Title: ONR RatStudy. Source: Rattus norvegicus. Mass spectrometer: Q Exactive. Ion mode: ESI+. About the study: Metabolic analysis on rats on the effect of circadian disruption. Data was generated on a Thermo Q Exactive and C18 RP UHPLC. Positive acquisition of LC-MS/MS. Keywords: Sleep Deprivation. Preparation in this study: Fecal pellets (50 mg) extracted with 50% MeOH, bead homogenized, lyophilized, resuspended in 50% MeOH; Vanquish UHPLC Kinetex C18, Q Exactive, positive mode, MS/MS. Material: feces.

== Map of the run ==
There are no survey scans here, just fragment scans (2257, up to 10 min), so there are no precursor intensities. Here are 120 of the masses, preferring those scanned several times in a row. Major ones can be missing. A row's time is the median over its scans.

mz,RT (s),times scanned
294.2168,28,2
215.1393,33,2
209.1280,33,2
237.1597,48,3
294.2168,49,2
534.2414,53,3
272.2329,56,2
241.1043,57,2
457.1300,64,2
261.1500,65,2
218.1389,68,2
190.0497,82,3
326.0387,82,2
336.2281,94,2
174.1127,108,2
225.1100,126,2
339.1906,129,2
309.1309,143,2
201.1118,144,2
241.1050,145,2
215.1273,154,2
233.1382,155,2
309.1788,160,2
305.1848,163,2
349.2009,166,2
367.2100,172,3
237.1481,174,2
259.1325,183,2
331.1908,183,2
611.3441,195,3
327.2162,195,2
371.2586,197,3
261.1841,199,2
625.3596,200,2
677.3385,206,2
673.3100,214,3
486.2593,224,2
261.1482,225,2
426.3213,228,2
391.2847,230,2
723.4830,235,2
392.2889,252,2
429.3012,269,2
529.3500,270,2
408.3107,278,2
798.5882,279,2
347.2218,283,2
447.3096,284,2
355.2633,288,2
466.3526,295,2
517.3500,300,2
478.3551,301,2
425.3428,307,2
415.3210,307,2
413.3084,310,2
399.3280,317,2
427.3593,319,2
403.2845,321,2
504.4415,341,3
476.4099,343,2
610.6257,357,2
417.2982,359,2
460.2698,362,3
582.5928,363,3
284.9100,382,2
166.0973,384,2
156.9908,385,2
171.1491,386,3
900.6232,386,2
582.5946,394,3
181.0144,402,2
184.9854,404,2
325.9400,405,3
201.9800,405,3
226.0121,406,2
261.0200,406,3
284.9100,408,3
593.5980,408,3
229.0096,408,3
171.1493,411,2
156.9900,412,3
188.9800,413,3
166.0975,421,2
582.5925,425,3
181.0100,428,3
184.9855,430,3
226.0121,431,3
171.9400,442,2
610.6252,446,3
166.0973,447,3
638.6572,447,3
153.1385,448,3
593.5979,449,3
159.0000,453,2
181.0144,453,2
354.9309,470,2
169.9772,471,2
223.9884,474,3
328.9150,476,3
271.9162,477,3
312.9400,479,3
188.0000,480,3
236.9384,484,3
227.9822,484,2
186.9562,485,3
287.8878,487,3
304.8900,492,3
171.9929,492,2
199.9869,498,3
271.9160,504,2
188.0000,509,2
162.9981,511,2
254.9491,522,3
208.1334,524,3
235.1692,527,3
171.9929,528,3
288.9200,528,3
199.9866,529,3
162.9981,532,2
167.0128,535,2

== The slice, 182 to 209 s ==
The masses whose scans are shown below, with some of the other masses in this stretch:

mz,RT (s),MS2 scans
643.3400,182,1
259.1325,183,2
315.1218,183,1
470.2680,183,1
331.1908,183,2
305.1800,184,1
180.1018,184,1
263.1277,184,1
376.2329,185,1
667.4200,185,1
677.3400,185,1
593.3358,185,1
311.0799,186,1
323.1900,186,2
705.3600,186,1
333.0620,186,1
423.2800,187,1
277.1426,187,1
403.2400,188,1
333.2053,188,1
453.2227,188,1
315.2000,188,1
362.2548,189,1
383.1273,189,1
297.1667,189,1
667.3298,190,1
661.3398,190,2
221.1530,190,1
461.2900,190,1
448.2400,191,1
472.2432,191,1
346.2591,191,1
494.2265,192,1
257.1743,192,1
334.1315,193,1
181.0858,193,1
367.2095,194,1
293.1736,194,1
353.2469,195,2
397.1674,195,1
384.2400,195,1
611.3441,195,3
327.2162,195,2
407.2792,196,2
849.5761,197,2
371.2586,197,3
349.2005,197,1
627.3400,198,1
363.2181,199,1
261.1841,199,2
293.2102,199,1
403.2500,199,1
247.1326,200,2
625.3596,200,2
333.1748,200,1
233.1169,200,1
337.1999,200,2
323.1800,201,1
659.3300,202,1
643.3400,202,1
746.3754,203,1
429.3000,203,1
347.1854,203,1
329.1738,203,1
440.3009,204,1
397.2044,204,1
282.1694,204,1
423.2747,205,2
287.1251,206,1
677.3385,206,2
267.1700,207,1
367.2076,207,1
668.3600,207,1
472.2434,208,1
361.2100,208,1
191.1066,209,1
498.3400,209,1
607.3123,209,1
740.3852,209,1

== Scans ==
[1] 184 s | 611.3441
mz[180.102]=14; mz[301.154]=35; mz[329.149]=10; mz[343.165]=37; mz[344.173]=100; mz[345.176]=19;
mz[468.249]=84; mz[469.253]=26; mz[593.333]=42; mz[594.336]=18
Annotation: Ion C33H47N4O7+, likely [M+H]+ of C33H46N4O7; structure open. (p = 0.97).
Peaks: 593.333 C33H45N4O6+; 468.249 C26H34N3O5+; 344.173 C19H24N2O4+•; 343.165 C19H23N2O4+; 329.149 C18H21N2O4+; 301.154 C17H21N2O3+; 180.102 C10H14NO2+

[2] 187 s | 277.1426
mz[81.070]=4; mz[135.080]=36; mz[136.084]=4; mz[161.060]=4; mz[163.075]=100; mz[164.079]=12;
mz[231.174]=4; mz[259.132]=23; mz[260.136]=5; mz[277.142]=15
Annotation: Composition C16H21O4+; not identified further. (p = 0.99).
Peaks: 277.142 precursor; 259.132 C16H19O3+; 163.075 C10H11O2+; 161.060 C10H9O2+; 135.080 C9H11O+

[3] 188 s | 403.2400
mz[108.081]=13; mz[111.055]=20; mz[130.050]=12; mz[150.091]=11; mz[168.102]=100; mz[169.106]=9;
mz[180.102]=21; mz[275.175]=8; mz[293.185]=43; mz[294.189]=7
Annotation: By mass alone: 130.050 C5H8NO3+, 111.055 C5H7N2O+, 108.081 C7H10N+. No confident formula. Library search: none.

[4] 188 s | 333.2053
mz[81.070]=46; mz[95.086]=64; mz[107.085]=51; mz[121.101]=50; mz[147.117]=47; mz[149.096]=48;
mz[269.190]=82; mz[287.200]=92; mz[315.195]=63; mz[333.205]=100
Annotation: Composition C20H29O4+; not identified further. (p = 1.00).
Peaks: 333.205 precursor; 315.195 C20H27O3+; 287.200 C19H27O2+; 269.190 C19H25O+; 149.096 C10H13O+; 147.117 C11H15+; 107.085 C8H11+; 95.086 C7H11+; 81.070 C6H9+

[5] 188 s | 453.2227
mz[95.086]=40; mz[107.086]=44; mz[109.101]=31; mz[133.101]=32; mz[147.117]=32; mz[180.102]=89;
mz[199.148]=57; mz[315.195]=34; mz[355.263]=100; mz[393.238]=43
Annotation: By mass alone: 147.117 C11H15+, 133.101 C10H13+, 109.101 C8H13+, 107.086 C8H11+, 95.086 C7H11+. No confident formula. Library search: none.

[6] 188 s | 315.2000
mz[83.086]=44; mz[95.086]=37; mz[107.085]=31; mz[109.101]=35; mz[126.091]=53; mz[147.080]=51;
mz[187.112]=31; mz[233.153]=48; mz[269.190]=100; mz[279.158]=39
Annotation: By mass alone: 109.101 C8H13+, 107.085 C8H11+, 95.086 C7H11+, 83.086 C6H11+. No confident formula. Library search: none.

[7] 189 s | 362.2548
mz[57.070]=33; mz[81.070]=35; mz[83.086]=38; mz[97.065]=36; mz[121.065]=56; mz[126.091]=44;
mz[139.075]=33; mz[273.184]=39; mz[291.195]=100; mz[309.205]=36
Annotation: Best ion formula, uncertain: C18H36NO6+. A better scan would help confirm this. (p = 0.89).
Peaks: 309.205 C18H29O4+; 291.195 C18H27O3+; 273.184 C18H25O2+; 139.075 C8H11O2+; 121.065 C8H9O+; 97.065 C6H9O+; 83.086 C6H11+; 81.070 C6H9+; 57.070 C4H9+

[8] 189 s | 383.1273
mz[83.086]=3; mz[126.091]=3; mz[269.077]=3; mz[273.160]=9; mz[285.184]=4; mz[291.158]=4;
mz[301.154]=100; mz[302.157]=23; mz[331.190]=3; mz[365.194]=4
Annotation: Ranked ion formulas (unconfirmed): C17H23N2O6S+, score 0.10. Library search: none.

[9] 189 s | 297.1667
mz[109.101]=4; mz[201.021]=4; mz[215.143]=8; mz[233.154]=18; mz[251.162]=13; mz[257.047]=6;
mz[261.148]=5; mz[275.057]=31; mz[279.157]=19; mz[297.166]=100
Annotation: Best ion formula, uncertain: C14H26NaO5+. A better scan would help confirm this.

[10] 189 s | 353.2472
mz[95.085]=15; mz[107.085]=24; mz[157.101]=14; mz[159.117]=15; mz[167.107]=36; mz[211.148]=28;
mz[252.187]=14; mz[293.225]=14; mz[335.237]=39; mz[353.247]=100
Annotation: Best ion formula, uncertain: C24H33O2+. (p = 0.78).
Peaks: 353.247 precursor; 335.237 C24H31O+; 293.225 C22H29+; 252.187 C19H24+•; 211.148 C16H19+; 167.107 C10H15O2+; 159.117 C12H15+; 157.101 C12H13+; 107.085 C8H11+; 95.085 C7H11+

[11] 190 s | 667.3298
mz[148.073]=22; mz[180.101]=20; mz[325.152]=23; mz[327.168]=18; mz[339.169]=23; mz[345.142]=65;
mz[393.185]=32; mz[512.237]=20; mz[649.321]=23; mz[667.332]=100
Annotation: Ion C33H48N4NaO9+, likely [M+Na]+ of C33H48N4O9; structure open. (p = 0.75).
Peaks: 667.332 precursor; 649.321 C33H46N4NaO8+; 180.101 C10H14NO2+; 148.073 C7H11NNaO+

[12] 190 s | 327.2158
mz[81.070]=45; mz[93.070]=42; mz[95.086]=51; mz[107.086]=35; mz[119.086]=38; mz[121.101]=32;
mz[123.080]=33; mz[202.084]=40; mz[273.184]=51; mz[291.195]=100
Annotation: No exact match. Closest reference: FA 18:2;O3 ([M+H-H2O]+ 311.2217), shifted by +15.9949 (+O). 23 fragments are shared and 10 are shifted. Ion formula C18H31O5+. The scaffold is a hypothesis.
Peaks: 291.195 C18H27O3+; 273.184 C18H25O2+; 123.080 C8H11O+; 119.086 C9H11+; 107.086 C8H11+; 95.086 C7H11+; 93.070 C7H9+; 81.070 C6H9+

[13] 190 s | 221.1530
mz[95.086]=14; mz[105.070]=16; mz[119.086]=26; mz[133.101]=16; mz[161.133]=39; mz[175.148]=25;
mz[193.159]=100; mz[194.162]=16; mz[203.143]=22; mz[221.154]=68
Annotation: Composition C14H21O2+; not identified further. (p = 1.00).
Peaks: 221.154 precursor; 203.143 C14H19O+; 193.159 C13H21O+; 175.148 C13H19+; 161.133 C12H17+; 133.101 C10H13+; 119.086 C9H11+; 105.070 C8H9+; 95.086 C7H11+

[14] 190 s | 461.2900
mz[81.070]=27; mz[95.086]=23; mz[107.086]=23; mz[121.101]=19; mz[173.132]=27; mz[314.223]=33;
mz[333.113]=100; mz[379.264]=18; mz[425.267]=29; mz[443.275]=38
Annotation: Best ion formula, uncertain: C27H41O6+. (p = 0.77).
Ranked candidates for C27H40O6 [M+H]+: Lucidenic acid N, CC(CCC(=O)O)C1CC(=O)C2(C)C3=C(C(=O)CC12C)C1(C)CCC(O)C(C)(C)C1CC3O 0.22; CC1CCC2(OC1)OC1CC3C4CCC5CC(=O)OCCC5(C)C4CC(=O)OC3(C)C1C2C 0.06; not listed 0.72
Peaks: 425.267 C27H37O4+; 379.264 C26H35O2+; 314.223 C21H30O2+•; 173.132 C13H17+; 107.086 C8H11+; 95.086 C7H11+; 81.070 C6H9+

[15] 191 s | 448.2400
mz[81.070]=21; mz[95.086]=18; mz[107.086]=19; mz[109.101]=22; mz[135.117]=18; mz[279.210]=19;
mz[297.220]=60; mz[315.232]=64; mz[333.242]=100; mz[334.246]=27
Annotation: Ion C21H38NO7S+, likely [M+NH4]+ of C21H34O7S; structure open.

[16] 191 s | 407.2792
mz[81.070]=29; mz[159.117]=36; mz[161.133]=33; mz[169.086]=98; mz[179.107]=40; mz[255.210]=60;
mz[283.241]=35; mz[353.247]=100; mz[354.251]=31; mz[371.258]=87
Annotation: Ion C24H39O5+, likely [M+H]+ of C24H38O5; structure open. (p = 0.77).
Peaks: 371.258 C24H35O3+; 353.247 C24H33O2+; 283.241 C21H31+; 255.210 C19H27+; 179.107 C11H15O2+; 169.086 C9H13O3+; 161.133 C12H17+; 159.117 C12H15+; 81.070 C6H9+

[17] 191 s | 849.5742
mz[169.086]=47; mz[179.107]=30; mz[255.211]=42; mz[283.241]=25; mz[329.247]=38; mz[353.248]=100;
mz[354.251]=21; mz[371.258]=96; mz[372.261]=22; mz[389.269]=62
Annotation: Composition C48H81O12+; not identified further. (p = 0.99).
Peaks: 389.269 C24H37O4+; 371.258 C24H35O3+; 353.248 C24H33O2+; 329.247 C22H33O2+; 283.241 C21H31+; 255.211 C19H27+; 179.107 C11H15O2+; 169.086 C9H13O3+

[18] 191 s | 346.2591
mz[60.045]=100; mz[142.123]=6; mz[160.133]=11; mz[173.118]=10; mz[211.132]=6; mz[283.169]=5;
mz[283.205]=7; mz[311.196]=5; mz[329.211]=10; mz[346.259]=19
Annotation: Best ion formula, uncertain: C18H36NO5+. A better scan would help confirm this. (p = 0.86).
Peaks: 346.259 precursor; 173.118 C9H17O3+; 160.133 C8H18NO2+; 142.123 C8H16NO+; 60.045 C2H6NO+

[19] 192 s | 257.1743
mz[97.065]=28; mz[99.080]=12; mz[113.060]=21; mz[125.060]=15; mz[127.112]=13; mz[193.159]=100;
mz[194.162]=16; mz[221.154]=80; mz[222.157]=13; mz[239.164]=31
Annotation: Ion C14H25O4+, likely [M+H]+ of C14H24O4; structure open. (p = 0.93).
Peaks: 239.164 C14H23O3+; 221.154 C14H21O2+; 193.159 C13H21O+; 127.112 C8H15O+; 125.060 C7H9O2+; 113.060 C6H9O2+; 99.080 C6H11O+; 97.065 C6H9O+

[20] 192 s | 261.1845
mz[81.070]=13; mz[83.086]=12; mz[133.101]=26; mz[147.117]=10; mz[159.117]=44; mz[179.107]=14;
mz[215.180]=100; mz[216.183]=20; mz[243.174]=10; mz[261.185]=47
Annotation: Composition C17H25O2+; not identified further. (p = 1.00).
Peaks: 261.185 precursor; 243.174 C17H23O+; 215.180 C16H23+; 179.107 C11H15O2+; 159.117 C12H15+; 147.117 C11H15+; 133.101 C10H13+; 83.086 C6H11+; 81.070 C6H9+

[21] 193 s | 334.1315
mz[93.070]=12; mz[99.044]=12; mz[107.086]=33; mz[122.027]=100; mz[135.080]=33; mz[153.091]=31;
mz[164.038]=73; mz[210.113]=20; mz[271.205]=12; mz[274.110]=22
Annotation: Ion C14H24NO6S+, likely [M+H]+ of C14H23NO6S; structure open. (p = 0.92). Likely class: Carboxylic acids and derivatives.
Ranked candidates for C14H23NO6S [M+H]+: CC(=O)NC(CSC1CC(=O)OC1CCCCCO)C(=O)O 0.08; CCCCC(O)C1OC(=O)CC1SCC(NC(C)=O)C(=O)O (in silico) 0.03; not listed 0.89
Peaks: 274.110 C12H20NO4S+; 210.113 C11H16NO3+; 164.038 C5H10NO3S+; 153.091 C9H13O2+; 135.080 C9H11O+; 122.027 C3H8NO2S+; 107.086 C8H11+; 99.044 C5H7O2+; 93.070 C7H9+

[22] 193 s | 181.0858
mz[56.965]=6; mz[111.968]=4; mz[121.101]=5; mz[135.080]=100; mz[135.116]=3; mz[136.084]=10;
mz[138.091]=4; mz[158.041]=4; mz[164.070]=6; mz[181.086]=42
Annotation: Ion C10H13O3+, likely [M+H]+ of C10H12O3; structure open. (p = 0.91).
Peaks: 181.086 precursor; 135.080 C9H11O+

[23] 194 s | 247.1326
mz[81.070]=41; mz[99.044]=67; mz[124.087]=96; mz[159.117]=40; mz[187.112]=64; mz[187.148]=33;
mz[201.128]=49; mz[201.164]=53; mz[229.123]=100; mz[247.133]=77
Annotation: Composition C15H19O3+; not identified further. (p = 1.00).
Peaks: 247.133 precursor; 229.123 C15H17O2+; 201.128 C14H17O+; 187.112 C13H15O+; 159.117 C12H15+; 99.044 C5H7O2+; 81.070 C6H9+

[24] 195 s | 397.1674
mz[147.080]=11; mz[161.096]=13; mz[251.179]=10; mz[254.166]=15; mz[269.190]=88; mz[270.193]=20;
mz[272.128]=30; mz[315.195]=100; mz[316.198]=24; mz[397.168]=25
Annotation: No confident formula. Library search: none.

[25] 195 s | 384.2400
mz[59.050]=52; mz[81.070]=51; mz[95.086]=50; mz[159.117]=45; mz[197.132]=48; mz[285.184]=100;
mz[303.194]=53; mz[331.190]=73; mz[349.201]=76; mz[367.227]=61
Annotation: Composition C20H34NO6+; not identified further. (p = 1.00).
Peaks: 349.201 C20H29O5+; 331.190 C20H27O4+; 303.194 C19H27O3+; 285.184 C19H25O2+; 197.132 C15H17+; 159.117 C12H15+; 95.086 C7H11+; 81.070 C6H9+; 59.050 C3H7O+

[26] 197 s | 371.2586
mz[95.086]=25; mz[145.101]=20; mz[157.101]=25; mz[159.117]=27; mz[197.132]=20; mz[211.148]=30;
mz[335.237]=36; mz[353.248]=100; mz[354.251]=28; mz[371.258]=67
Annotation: Elutes with scan 16, and together they fit one molecule, C24H38O5, as [M+H]+ there and [M+H-2H2O]+ here. The ion is then C24H35O3+.
Peaks: 371.258 precursor; 353.248 C24H33O2+; 335.237 C24H31O+; 211.148 C16H19+; 197.132 C15H17+; 159.117 C12H15+; 157.101 C12H13+; 145.101 C11H13+; 95.086 C7H11+

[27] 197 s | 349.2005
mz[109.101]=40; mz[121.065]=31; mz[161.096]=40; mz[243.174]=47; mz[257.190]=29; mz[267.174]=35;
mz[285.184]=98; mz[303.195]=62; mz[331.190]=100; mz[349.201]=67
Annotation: Ion C20H29O5+, likely [M+H]+ of C20H28O5; structure open. (p = 0.96).
Peaks: 349.201 precursor; 331.190 C20H27O4+; 303.195 C19H27O3+; 285.184 C19H25O2+; 267.174 C19H23O+; 257.190 C18H25O+; 243.174 C17H23O+; 161.096 C11H13O+; 121.065 C8H9O+; 109.101 C8H13+

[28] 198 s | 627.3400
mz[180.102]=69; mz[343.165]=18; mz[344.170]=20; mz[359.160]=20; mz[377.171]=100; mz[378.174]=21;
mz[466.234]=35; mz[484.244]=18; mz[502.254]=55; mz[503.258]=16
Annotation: Ion C33H47N4O8+, likely [M+H]+ of C33H46N4O8; structure open. (p = 0.96). Likely class: Tetrapyrroles and derivatives.
Peaks: 502.254 C26H36N3O7+; 484.244 C26H34N3O6+; 466.234 C26H32N3O5+; 377.171 C19H25N2O6+; 359.160 C19H23N2O5+; 344.170 C16H26NO7+; 343.165 C19H23N2O4+; 180.102 C10H14NO2+

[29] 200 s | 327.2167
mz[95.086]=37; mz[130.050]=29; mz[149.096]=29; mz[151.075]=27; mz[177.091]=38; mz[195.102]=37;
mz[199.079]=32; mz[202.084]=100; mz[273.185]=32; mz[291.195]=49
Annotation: Composition C18H31O5+; not identified further. This ion alone may not settle the call. (p = 0.91).
Peaks: 291.195 C18H27O3+; 273.185 C18H25O2+; 195.102 C11H15O3+; 177.091 C11H13O2+; 151.075 C9H11O2+; 149.096 C10H13O+; 95.086 C7H11+

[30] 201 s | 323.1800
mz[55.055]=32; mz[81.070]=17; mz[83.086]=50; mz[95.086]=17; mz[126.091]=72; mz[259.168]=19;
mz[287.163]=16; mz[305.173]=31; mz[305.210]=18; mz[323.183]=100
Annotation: By mass alone: 95.086 C7H11+, 83.086 C6H11+, 81.070 C6H9+, 55.055 C4H7+. Ranked ion formulas (unconfirmed): C17H27N2O2S+, score 0.43; C13H27N2O7+, score 0.25. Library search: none.

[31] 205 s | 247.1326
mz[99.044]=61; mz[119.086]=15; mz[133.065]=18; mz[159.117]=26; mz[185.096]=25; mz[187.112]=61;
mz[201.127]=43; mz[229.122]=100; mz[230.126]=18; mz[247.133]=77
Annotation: Composition C15H19O3+; not identified further. (p = 1.00).
Peaks: 247.133 precursor; 229.122 C15H17O2+; 201.127 C14H17O+; 187.112 C13H15O+; 185.096 C13H13O+; 159.117 C12H15+; 133.065 C9H9O+; 119.086 C9H11+; 99.044 C5H7O2+

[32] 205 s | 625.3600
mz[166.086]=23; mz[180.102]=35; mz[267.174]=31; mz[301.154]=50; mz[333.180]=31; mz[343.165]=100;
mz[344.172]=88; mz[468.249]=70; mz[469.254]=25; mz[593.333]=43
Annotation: Ion C34H49N4O7+, likely [M+H]+ of C34H48N4O7; structure open. (p = 0.91).
Peaks: 593.333 C33H45N4O6+; 468.249 C26H34N3O5+; 344.172 C16H26NO7+; 343.165 C19H23N2O4+; 333.180 C18H25N2O4+; 301.154 C17H21N2O3+; 267.174 C19H23O+; 180.102 C10H14NO2+; 166.086 C9H12NO2+

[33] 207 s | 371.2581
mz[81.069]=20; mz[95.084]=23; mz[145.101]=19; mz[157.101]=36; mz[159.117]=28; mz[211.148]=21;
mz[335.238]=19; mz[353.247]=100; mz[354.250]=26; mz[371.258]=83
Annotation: This mass peaks at the same time as that of scan 16, and the two masses fit one molecule, C24H38O5, as [M+H]+ there and [M+H-2H2O]+ here. So this ion is probably C24H35O3+.
Peaks: 371.258 precursor; 353.247 C24H33O2+; 335.238 C24H31O+; 211.148 C16H19+; 159.117 C12H15+; 157.101 C12H13+; 145.101 C11H13+; 81.069 C6H9+

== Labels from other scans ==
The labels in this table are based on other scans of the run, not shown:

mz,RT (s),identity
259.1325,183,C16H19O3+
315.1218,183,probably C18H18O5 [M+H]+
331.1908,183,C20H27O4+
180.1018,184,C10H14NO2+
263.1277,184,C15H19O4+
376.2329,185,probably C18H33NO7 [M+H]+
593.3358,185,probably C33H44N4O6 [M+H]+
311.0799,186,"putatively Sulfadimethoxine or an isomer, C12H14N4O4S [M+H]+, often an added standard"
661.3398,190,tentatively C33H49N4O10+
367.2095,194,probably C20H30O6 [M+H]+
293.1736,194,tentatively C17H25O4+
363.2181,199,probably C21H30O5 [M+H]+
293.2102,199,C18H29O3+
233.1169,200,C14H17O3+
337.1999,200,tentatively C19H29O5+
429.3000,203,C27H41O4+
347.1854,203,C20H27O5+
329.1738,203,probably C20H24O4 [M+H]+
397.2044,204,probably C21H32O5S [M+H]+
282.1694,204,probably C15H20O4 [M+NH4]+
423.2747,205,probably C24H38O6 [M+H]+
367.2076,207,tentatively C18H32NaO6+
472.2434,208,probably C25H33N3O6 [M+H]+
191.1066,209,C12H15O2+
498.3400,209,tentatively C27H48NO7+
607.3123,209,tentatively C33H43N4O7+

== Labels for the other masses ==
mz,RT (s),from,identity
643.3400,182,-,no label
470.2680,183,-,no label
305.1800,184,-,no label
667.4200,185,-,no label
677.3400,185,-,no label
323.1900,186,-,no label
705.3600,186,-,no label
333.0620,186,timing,"probably [M+Na]+ of the molecule that gives 311.0799 (putatively Sulfadimethoxine or an isomer), often an added standard"
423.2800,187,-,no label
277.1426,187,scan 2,C16H21O4+
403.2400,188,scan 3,no label
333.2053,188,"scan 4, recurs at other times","C20H29O4+ (perhaps background, or a peak's tail)"
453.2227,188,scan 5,no label
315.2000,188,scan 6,no label
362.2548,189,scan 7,tentatively C18H36NO6+
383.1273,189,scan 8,no label
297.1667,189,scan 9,tentatively C14H26NaO5+
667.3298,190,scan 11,probably C33H48N4O9 [M+Na]+
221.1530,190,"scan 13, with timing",probably [M+H-2H2O]+ of the molecule that gives 257.1743 (C14H24O4)
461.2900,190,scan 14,tentatively C27H41O6+
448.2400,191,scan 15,probably C21H34O7S [M+NH4]+
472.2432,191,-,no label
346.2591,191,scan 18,tentatively C18H36NO5+
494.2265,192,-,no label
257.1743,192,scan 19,probably C14H24O4 [M+H]+
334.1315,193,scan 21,probably C14H23NO6S [M+H]+
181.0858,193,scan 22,probably C10H12O3 [M+H]+
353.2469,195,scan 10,tentatively C24H33O2+
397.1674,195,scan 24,no label
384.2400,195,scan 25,C20H34NO6+
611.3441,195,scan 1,probably C33H46N4O7 [M+H]+
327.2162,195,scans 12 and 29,C18H31O5+
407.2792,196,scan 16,probably C24H38O5 [M+H]+
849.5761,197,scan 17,C48H81O12+
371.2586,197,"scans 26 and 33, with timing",probably [M+H-2H2O]+ of the molecule that gives 407.2792 (C24H38O5)
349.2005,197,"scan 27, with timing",probably [M+H-H2O]+ of the molecule that gives 367.2095 (C20H30O6)
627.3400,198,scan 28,probably C33H46N4O8 [M+H]+
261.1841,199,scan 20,C17H25O2+
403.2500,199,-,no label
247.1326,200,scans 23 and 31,C15H19O3+
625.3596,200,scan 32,probably C34H48N4O7 [M+H]+
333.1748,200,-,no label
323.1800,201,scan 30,no label
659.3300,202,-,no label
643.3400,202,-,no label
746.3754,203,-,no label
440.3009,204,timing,probably [M+NH4]+ of the molecule that gives 423.2747 (C24H38O6)
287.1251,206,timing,probably [M+Na]+ of the molecule that gives 282.1694 (C15H20O4)
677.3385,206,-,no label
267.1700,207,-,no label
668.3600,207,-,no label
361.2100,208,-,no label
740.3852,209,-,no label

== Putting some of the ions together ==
- At 186 s, 2 masses probably come from one molecule, putatively Sulfadimethoxine or an isomer (C12H14N4O4S), often an added standard: 311.0799 [M+H]+ and 333.0620 [M+Na]+.
- At 192 s, 2 masses probably come from one molecule, C14H24O4: 257.1743 [M+H]+ and 221.1530 [M+H-2H2O]+.
- At 194 s, 2 masses probably come from one molecule, C20H30O6: 367.2095 [M+H]+ and 349.2005 [M+H-H2O]+.
- At 196 s, 2 masses probably come from one molecule, C24H38O5: 407.2792 [M+H]+ and 371.2586 [M+H-2H2O]+.
- At 204 s, 2 masses probably come from one molecule, C15H20O4: 282.1694 [M+NH4]+ and 287.1251 [M+Na]+.
- At 205 s, 2 masses probably come from one molecule, C24H38O6: 423.2747 [M+H]+ and 440.3009 [M+NH4]+.